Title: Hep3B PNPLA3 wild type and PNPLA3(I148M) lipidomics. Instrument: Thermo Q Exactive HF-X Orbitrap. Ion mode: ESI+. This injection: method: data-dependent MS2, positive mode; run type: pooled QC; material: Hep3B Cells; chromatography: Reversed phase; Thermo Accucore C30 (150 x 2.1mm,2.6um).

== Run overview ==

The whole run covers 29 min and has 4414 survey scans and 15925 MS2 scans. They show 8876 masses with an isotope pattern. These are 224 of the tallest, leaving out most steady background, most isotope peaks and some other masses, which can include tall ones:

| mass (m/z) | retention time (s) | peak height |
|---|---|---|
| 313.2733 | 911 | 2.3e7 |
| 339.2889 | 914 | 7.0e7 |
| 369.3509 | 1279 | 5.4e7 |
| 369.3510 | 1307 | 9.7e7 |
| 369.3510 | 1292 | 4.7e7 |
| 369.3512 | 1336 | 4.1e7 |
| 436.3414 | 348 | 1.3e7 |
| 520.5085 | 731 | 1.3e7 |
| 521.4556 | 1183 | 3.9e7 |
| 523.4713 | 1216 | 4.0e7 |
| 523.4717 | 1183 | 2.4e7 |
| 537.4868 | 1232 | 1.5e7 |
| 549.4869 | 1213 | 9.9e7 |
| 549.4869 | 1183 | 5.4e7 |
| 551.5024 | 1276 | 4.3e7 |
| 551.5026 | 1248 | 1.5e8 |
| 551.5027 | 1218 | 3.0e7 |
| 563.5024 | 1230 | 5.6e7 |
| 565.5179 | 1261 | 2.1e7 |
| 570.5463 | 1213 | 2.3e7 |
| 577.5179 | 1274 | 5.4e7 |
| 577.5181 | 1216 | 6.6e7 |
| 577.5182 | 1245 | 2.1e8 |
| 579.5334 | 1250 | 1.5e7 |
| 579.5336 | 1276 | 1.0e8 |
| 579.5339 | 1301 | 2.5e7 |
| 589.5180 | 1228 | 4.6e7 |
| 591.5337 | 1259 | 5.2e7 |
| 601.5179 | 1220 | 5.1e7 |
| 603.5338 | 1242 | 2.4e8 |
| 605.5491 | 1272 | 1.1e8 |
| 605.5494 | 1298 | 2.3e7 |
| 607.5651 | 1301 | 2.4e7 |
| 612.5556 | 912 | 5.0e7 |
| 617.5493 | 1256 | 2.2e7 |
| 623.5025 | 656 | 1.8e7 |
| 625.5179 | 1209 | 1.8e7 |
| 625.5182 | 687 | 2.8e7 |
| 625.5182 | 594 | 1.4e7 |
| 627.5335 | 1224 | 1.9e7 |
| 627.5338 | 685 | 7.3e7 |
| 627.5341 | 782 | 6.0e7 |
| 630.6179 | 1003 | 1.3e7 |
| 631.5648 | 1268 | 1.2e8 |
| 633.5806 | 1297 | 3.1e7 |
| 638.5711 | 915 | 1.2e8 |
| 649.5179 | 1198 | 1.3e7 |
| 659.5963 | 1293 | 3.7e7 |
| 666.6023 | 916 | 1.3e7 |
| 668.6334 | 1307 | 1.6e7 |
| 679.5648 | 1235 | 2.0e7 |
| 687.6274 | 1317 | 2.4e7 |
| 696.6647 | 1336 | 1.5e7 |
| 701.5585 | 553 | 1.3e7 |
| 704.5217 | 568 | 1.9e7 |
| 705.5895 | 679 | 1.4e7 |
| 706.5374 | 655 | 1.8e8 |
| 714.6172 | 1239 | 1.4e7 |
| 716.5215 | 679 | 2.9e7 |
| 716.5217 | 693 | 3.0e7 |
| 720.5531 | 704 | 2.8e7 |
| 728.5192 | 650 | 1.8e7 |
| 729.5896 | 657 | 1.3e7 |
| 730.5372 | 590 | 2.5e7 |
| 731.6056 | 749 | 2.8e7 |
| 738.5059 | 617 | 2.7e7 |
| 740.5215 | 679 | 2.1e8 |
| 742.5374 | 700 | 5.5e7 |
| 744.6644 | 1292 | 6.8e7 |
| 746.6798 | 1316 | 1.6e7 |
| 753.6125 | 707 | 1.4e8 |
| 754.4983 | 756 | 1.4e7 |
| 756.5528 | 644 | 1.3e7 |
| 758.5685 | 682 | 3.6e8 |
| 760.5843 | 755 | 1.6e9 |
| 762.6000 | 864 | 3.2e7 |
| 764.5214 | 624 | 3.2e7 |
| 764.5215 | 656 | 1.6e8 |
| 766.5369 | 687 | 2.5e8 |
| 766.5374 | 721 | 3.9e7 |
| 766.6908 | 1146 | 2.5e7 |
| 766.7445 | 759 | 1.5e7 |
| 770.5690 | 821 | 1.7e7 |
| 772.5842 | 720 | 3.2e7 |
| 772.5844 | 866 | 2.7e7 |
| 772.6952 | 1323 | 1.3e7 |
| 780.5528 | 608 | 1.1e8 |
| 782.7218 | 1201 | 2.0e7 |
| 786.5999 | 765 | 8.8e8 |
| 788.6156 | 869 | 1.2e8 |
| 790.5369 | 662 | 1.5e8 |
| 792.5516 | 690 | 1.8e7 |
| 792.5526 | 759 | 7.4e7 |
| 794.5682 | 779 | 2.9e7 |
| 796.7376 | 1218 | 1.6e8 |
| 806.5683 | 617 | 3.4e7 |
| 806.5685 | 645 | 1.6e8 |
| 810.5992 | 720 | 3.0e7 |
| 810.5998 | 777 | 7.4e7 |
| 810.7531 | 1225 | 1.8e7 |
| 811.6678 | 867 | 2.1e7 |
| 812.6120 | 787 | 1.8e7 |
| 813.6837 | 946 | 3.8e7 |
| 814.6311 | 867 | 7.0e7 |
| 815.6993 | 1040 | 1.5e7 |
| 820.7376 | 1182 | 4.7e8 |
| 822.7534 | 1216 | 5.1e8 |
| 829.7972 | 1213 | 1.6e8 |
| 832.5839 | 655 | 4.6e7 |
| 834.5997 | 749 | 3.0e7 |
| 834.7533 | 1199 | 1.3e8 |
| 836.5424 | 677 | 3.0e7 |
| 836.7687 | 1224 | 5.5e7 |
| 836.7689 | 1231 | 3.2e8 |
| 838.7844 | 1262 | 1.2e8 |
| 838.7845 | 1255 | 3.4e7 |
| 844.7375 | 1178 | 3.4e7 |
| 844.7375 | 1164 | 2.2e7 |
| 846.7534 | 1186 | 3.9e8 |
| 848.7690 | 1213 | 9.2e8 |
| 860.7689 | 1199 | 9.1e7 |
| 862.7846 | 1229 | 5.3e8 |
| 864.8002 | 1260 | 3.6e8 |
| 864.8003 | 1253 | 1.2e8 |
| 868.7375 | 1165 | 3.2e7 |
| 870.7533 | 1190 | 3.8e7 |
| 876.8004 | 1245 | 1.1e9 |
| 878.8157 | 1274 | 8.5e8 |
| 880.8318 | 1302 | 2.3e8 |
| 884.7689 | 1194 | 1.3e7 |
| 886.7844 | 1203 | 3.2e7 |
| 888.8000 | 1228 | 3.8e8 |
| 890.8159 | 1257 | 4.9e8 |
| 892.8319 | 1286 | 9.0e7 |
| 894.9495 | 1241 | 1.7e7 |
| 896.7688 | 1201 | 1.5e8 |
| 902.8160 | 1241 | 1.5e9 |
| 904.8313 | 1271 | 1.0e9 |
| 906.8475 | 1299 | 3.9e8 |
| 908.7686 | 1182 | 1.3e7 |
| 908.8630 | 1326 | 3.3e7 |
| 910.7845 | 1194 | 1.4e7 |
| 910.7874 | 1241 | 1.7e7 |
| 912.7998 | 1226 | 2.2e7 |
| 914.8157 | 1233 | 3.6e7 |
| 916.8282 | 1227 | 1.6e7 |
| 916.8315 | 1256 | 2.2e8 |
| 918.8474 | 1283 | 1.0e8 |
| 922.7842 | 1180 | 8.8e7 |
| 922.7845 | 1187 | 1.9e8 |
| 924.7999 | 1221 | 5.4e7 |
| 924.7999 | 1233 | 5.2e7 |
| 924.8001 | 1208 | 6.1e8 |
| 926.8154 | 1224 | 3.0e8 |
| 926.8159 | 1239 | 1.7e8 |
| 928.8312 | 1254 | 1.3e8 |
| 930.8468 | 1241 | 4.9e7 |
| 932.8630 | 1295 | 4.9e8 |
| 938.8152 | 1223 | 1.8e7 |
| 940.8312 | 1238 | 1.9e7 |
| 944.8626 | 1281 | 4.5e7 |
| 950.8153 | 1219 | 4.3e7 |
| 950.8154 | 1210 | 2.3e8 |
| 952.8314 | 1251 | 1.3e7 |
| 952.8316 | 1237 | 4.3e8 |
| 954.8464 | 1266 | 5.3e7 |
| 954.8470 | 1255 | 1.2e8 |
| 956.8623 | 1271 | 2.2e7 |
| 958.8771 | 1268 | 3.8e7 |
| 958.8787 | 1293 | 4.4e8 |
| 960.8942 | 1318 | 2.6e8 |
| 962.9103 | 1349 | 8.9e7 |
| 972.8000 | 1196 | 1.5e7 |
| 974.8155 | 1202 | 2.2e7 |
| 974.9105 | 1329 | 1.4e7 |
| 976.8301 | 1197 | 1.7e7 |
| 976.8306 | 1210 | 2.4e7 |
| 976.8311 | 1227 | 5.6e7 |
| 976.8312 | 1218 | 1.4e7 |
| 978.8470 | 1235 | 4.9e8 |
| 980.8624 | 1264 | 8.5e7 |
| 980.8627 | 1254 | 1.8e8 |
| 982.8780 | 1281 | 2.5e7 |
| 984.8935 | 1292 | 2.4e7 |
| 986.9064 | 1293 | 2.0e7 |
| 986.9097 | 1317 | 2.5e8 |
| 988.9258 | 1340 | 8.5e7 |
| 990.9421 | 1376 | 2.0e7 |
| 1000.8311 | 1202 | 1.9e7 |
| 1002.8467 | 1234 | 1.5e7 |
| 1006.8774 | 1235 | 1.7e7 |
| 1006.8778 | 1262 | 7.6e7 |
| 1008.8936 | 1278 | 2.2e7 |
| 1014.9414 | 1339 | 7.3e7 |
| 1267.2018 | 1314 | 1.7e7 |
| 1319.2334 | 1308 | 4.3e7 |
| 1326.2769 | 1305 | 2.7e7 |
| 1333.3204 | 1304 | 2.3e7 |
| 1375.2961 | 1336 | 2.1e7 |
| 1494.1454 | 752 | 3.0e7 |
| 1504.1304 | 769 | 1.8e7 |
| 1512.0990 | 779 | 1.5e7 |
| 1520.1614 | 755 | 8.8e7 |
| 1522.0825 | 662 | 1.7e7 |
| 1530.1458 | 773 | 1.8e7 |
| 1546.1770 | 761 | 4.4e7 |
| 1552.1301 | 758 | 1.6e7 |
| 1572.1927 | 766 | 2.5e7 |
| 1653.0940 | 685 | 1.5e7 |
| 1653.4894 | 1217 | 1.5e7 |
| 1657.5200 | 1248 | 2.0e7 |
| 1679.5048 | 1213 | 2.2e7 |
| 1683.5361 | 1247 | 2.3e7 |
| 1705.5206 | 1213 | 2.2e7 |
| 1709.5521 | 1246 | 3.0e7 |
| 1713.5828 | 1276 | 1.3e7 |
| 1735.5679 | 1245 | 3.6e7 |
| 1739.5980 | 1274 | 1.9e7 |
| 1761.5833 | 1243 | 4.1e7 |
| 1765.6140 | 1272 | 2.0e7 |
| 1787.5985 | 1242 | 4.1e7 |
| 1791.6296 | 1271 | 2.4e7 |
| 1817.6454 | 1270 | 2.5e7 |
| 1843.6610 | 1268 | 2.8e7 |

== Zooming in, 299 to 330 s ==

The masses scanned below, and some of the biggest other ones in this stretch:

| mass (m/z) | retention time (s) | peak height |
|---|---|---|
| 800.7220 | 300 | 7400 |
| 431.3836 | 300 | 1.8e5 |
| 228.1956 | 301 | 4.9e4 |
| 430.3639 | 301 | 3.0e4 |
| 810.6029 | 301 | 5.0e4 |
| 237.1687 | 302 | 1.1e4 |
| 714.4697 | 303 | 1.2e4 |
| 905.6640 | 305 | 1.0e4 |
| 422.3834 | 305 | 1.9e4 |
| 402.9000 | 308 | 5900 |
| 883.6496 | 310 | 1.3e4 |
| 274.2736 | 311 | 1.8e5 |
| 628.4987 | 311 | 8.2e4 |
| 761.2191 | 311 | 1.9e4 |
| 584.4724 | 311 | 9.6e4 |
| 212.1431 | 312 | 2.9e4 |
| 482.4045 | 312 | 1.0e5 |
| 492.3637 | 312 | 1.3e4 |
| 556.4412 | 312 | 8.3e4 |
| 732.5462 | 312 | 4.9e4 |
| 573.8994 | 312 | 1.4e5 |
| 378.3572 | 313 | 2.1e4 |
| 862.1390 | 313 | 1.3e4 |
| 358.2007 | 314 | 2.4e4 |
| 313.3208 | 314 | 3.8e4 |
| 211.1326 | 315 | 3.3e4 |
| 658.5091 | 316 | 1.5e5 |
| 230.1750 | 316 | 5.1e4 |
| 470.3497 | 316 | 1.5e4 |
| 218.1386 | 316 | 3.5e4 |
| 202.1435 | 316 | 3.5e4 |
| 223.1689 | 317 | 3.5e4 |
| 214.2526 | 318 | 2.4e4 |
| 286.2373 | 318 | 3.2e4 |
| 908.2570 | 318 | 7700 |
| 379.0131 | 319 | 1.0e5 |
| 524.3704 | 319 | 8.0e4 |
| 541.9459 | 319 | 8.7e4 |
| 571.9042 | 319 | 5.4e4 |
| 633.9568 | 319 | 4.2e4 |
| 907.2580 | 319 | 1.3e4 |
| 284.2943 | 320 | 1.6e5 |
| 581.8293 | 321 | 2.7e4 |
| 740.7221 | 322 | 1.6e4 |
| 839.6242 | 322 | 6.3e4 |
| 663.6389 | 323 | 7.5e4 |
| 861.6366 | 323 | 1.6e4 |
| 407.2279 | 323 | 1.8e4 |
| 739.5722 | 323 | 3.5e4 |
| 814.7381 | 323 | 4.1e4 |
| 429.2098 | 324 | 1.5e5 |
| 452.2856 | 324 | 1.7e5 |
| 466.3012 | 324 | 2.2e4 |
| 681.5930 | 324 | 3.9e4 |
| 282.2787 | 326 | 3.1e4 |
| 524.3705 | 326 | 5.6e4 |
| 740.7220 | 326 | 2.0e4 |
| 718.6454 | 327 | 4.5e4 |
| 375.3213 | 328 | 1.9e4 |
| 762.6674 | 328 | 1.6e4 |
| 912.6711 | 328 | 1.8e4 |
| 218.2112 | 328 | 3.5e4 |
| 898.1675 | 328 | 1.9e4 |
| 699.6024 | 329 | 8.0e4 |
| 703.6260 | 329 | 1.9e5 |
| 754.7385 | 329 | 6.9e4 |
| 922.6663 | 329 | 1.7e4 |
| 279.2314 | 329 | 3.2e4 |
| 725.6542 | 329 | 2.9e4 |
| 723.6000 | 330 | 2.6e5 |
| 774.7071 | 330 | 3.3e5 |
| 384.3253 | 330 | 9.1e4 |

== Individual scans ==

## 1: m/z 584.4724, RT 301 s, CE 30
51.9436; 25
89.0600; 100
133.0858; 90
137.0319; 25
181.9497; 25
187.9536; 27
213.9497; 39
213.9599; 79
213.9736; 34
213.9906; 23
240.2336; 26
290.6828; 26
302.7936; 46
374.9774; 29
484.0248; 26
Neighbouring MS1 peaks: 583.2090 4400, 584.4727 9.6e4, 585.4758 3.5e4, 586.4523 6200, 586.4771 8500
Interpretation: Best ion formula, uncertain: C30H66NO9+.

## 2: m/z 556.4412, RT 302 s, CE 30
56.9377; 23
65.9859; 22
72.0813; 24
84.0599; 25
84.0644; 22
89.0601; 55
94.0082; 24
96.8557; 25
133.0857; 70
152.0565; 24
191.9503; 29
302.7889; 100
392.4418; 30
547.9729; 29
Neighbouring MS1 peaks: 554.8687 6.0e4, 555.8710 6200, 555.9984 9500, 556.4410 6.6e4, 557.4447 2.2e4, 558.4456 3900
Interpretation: Best ion formula, uncertain: C28H62NO9+. Some main peaks are unassigned, so the spectrum may be mixed.

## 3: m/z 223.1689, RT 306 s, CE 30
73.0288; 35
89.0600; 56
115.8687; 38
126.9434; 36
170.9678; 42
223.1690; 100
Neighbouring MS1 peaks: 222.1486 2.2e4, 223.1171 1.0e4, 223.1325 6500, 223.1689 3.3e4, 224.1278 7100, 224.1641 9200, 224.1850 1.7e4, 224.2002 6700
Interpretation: Best ion formula, uncertain: C14H23O2+. A better scan would help confirm this.

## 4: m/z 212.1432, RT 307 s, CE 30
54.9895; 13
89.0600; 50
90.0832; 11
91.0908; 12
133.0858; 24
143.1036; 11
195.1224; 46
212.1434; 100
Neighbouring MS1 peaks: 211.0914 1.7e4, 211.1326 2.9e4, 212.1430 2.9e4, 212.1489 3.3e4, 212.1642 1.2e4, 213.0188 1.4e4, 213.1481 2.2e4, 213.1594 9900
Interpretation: No formula scored well. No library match. The spectrum may be mixed.

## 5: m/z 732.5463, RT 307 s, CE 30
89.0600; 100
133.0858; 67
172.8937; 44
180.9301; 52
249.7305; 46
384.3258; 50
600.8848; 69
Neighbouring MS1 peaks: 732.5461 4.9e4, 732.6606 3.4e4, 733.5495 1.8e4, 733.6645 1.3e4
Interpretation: Best ion formula, uncertain: C36H78NO13+. (p = 0.55)

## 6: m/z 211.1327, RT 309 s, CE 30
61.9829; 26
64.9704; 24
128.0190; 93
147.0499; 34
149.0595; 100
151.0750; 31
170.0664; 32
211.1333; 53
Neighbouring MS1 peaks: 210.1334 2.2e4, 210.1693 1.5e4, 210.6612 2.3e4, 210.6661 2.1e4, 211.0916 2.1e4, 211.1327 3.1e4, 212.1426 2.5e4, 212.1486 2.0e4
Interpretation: Best ion formula, uncertain: C12H19O3+. Some main peaks are unassigned, so the spectrum may be mixed. The spectrum may be mixed.

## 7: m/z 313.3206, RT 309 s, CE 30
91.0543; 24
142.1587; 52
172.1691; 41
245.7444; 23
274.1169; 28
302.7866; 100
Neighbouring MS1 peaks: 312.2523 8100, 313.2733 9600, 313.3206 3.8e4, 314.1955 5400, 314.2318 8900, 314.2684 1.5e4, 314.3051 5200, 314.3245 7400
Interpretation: Best ion formula, uncertain: C19H41N2O+. This spectrum alone may not be enough to confirm it. Some main peaks are unassigned, so the spectrum may be mixed.

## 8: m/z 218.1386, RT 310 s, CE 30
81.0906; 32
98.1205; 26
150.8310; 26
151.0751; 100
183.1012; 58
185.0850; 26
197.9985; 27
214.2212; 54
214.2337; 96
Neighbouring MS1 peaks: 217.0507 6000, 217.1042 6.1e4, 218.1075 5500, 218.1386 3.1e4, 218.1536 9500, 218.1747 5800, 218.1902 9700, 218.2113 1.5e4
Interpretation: Neutral losses: H2O + NH3 to 183.1012. Best ion formula, uncertain: C10H20NO4+. The spectrum may be mixed.

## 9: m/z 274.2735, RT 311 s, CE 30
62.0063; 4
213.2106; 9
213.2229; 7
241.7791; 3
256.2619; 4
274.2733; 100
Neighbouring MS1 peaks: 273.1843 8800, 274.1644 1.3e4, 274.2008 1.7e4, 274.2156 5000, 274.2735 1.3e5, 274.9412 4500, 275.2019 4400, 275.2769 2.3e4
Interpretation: Best ion formula, uncertain: C16H36NO2+.

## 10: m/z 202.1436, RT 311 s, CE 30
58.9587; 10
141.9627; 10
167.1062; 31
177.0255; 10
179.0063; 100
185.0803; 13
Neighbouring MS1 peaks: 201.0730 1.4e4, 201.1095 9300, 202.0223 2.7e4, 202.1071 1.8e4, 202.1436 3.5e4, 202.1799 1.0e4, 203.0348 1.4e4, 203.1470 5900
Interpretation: Neutral losses: H2O + NH3 to 167.1062. Best ion formula, uncertain: C10H20NO3+. This spectrum alone may not be enough to confirm it. Some main peaks are unassigned, so the spectrum may be mixed. The spectrum may be mixed.

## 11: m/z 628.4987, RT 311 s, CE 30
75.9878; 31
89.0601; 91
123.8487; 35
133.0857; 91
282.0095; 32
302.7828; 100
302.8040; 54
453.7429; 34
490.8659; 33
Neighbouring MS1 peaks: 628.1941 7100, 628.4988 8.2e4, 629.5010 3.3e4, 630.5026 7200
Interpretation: Best ion formula, uncertain: C32H70NO10+. Some main peaks are unassigned, so the spectrum may be mixed.

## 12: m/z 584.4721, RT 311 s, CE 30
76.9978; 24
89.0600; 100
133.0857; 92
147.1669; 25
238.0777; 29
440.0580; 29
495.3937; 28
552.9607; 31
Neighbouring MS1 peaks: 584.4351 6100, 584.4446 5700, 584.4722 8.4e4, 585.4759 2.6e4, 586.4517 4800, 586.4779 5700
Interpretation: Best ion formula, uncertain: C30H66NO9+. (p = 0.69).
Ranked candidates for C30H62O9 [M+NH4]+:
CCCCCCCCCCCCCCOCCOCCOCCOCCOCCOCCOCCOCCO 39%
something else 61%

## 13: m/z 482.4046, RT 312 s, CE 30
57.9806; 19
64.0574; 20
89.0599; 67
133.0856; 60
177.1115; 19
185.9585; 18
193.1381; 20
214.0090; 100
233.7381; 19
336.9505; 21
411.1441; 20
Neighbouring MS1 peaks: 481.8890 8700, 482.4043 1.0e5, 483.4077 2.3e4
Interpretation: Best ion formula, uncertain: C25H56NO7+. This spectrum alone may not be enough to confirm it.

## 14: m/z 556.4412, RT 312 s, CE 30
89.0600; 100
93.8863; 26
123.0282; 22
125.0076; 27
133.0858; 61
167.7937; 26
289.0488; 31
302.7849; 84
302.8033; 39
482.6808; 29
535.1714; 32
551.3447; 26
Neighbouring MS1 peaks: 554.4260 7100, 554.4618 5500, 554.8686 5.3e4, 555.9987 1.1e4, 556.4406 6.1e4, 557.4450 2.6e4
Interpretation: Best ion formula, uncertain: C28H62NO9+. Some main peaks are unassigned, so the spectrum may be mixed.

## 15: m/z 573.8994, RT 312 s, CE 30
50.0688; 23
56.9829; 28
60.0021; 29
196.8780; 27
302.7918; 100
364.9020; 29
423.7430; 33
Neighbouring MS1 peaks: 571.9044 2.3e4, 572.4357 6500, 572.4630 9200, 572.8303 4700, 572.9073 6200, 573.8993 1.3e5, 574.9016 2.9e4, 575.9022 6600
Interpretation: Likely inorganic or metal-containing ion. (p = 0.65)

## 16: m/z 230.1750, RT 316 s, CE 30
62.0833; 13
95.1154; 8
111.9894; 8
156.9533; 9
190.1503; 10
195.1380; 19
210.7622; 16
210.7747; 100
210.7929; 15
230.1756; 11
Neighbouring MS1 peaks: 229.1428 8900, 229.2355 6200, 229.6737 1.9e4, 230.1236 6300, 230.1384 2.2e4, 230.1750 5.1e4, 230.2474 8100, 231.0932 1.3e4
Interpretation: Neutral losses: H2O + NH3 to 195.1380. Best ion formula, uncertain: C12H24NO3+. A better scan would help confirm this. Some main peaks are unassigned, so the spectrum may be mixed.

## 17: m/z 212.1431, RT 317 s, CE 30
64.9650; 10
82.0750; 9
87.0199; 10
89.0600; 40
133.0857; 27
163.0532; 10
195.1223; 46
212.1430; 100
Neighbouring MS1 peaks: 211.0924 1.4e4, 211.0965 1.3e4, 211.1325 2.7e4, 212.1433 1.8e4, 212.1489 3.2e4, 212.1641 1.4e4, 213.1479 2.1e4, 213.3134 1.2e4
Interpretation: No formula scored well. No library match. The spectrum may be mixed.

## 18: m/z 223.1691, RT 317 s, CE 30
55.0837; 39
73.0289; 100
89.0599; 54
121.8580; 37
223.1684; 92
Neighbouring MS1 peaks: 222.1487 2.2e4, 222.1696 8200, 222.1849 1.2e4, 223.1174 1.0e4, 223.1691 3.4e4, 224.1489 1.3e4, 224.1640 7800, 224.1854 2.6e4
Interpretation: Best ion formula, uncertain: C14H23O2+. (p = 0.72) The spectrum may be mixed.

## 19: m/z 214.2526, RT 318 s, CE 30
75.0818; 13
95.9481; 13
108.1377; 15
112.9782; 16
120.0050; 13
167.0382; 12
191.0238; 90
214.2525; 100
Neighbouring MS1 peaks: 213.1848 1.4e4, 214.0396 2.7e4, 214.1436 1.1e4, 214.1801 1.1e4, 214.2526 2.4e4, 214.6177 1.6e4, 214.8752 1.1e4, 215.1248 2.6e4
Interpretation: Best ion formula, uncertain: C14H32N+. Some main peaks are unassigned, so the spectrum may be mixed. The spectrum may be mixed.

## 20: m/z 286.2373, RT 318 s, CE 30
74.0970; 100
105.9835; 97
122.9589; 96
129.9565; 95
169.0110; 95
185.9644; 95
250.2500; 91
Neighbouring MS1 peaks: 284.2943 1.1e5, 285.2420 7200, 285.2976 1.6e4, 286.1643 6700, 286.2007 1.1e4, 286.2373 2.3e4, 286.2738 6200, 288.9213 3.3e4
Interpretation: Best ion formula, uncertain: C16H32NO3+. Some main peaks are unassigned, so the spectrum may be mixed. The spectrum may be mixed.

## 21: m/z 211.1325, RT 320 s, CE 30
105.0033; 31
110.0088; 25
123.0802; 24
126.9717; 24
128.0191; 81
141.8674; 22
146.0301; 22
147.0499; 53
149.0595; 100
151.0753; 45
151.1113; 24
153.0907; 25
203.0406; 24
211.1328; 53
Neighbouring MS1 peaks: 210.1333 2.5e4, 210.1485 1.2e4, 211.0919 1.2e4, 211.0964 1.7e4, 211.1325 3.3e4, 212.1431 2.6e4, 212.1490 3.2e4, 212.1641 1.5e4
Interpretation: Best ion formula, uncertain: C12H19O3+. Some main peaks are unassigned, so the spectrum may be mixed. The spectrum may be mixed.

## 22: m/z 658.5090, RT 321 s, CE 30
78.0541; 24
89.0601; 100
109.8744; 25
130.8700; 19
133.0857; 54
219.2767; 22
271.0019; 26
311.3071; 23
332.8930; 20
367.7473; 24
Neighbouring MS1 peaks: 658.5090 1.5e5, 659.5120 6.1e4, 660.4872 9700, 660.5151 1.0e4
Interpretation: Best ion formula, uncertain: C33H72NO11+. (p = 0.69)

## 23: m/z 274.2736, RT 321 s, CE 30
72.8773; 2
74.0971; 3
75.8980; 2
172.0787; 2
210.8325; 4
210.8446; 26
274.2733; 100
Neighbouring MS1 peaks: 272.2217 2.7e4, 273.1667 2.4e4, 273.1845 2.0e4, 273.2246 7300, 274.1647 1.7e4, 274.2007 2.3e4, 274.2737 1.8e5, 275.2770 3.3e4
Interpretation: Best ion formula, uncertain: C16H36NO2+.

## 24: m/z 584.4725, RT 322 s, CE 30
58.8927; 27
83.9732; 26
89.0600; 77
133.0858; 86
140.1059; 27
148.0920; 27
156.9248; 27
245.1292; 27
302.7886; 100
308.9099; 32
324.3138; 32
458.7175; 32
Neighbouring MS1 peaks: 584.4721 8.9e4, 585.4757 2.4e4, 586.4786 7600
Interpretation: Ion C30H66NO9+, likely [M+NH4]+ of C30H62O9; structure open. Some main peaks are unassigned, so the spectrum may be mixed.

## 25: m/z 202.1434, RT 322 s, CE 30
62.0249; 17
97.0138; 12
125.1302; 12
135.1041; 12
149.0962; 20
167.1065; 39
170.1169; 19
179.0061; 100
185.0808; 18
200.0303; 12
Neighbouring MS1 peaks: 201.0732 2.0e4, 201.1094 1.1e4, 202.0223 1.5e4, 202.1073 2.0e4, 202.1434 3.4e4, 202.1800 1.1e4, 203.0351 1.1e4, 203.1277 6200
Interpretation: Neutral losses: H2O + NH3 to 167.1065. Best ion formula, uncertain: C10H20NO3+. This spectrum alone may not be enough to confirm it. The spectrum may be mixed.

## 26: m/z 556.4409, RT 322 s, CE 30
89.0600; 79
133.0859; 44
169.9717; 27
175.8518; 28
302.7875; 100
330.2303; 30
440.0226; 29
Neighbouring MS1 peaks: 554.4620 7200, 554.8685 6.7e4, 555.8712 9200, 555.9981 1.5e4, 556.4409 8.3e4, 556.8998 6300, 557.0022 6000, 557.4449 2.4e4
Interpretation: Ion C28H62NO9+, likely [M+NH4]+ of C28H58O9; structure open. Some main peaks are unassigned, so the spectrum may be mixed.

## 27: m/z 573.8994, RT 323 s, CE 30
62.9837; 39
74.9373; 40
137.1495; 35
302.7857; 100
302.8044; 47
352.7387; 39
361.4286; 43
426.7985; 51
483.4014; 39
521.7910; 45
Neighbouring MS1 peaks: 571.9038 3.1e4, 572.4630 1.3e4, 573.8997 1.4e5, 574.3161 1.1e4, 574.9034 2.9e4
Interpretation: Likely inorganic or metal-containing ion. (p = 0.65)

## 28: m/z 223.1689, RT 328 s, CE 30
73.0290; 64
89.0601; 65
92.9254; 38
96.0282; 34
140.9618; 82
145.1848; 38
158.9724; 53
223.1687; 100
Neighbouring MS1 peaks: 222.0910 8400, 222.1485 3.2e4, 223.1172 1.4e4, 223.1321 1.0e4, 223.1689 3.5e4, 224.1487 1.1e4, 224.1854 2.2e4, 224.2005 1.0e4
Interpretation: Best ion formula, uncertain: C14H23O2+. A better scan would help confirm this. Some main peaks are unassigned, so the spectrum may be mixed. The spectrum may be mixed.

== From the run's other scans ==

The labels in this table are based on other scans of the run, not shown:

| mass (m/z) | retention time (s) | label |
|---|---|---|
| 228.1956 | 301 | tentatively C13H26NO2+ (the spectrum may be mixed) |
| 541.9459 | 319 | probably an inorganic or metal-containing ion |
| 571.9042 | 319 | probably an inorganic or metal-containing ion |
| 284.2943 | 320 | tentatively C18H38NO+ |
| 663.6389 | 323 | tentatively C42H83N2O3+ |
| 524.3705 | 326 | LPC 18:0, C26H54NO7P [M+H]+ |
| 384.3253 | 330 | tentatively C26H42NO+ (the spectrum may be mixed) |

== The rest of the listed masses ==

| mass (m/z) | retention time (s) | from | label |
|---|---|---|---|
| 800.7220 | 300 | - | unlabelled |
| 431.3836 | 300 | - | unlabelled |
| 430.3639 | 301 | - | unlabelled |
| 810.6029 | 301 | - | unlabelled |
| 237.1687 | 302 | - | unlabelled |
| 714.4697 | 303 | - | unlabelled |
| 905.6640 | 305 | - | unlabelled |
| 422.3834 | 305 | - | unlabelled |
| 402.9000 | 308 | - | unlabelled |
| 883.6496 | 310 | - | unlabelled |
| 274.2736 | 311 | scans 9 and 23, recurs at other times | tentatively C16H36NO2+ (perhaps background, or a peak's tail) |
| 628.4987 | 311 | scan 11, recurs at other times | tentatively C32H70NO10+ (the spectrum may be mixed) (perhaps background, or a peak's tail) |
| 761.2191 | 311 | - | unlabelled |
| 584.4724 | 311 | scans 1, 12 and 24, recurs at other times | probably C30H62O9 [M+NH4]+ (the spectrum may be mixed) (perhaps background, or a peak's tail) |
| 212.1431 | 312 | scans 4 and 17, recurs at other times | unlabelled (perhaps background, or a peak's tail) |
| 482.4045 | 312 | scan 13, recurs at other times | tentatively C25H56NO7+ (perhaps background, or a peak's tail) |
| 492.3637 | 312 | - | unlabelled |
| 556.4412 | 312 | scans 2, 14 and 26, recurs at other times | probably C28H58O9 [M+NH4]+ (the spectrum may be mixed) (perhaps background, or a peak's tail) |
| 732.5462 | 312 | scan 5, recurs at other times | tentatively C36H78NO13+ (perhaps background, or a peak's tail) |
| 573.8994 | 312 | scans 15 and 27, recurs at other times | probably an inorganic or metal-containing ion (perhaps background, or a peak's tail) |
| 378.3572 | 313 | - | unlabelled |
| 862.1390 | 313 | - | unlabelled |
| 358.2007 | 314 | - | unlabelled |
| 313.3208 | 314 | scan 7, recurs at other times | tentatively C19H41N2O+ (the spectrum may be mixed) (perhaps background, or a peak's tail) |
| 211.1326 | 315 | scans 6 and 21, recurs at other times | tentatively C12H19O3+ (the spectrum may be mixed) (perhaps background, or a peak's tail) |
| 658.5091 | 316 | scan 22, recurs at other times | tentatively C33H72NO11+ (perhaps background, or a peak's tail) |
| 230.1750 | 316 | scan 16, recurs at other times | tentatively C12H24NO3+ (the spectrum may be mixed) (perhaps background, or a peak's tail) |
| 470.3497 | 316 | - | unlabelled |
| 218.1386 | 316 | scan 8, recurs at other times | tentatively C10H20NO4+ (the spectrum may be mixed) (perhaps background, or a peak's tail) |
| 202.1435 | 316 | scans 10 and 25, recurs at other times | tentatively C10H20NO3+ (the spectrum may be mixed) (perhaps background, or a peak's tail) |
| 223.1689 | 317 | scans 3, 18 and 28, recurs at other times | tentatively C14H23O2+ (perhaps background, or a peak's tail) |
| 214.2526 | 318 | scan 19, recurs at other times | tentatively C14H32N+ (the spectrum may be mixed) (perhaps background, or a peak's tail) |
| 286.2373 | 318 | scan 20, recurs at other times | tentatively C16H32NO3+ (the spectrum may be mixed) (perhaps background, or a peak's tail) |
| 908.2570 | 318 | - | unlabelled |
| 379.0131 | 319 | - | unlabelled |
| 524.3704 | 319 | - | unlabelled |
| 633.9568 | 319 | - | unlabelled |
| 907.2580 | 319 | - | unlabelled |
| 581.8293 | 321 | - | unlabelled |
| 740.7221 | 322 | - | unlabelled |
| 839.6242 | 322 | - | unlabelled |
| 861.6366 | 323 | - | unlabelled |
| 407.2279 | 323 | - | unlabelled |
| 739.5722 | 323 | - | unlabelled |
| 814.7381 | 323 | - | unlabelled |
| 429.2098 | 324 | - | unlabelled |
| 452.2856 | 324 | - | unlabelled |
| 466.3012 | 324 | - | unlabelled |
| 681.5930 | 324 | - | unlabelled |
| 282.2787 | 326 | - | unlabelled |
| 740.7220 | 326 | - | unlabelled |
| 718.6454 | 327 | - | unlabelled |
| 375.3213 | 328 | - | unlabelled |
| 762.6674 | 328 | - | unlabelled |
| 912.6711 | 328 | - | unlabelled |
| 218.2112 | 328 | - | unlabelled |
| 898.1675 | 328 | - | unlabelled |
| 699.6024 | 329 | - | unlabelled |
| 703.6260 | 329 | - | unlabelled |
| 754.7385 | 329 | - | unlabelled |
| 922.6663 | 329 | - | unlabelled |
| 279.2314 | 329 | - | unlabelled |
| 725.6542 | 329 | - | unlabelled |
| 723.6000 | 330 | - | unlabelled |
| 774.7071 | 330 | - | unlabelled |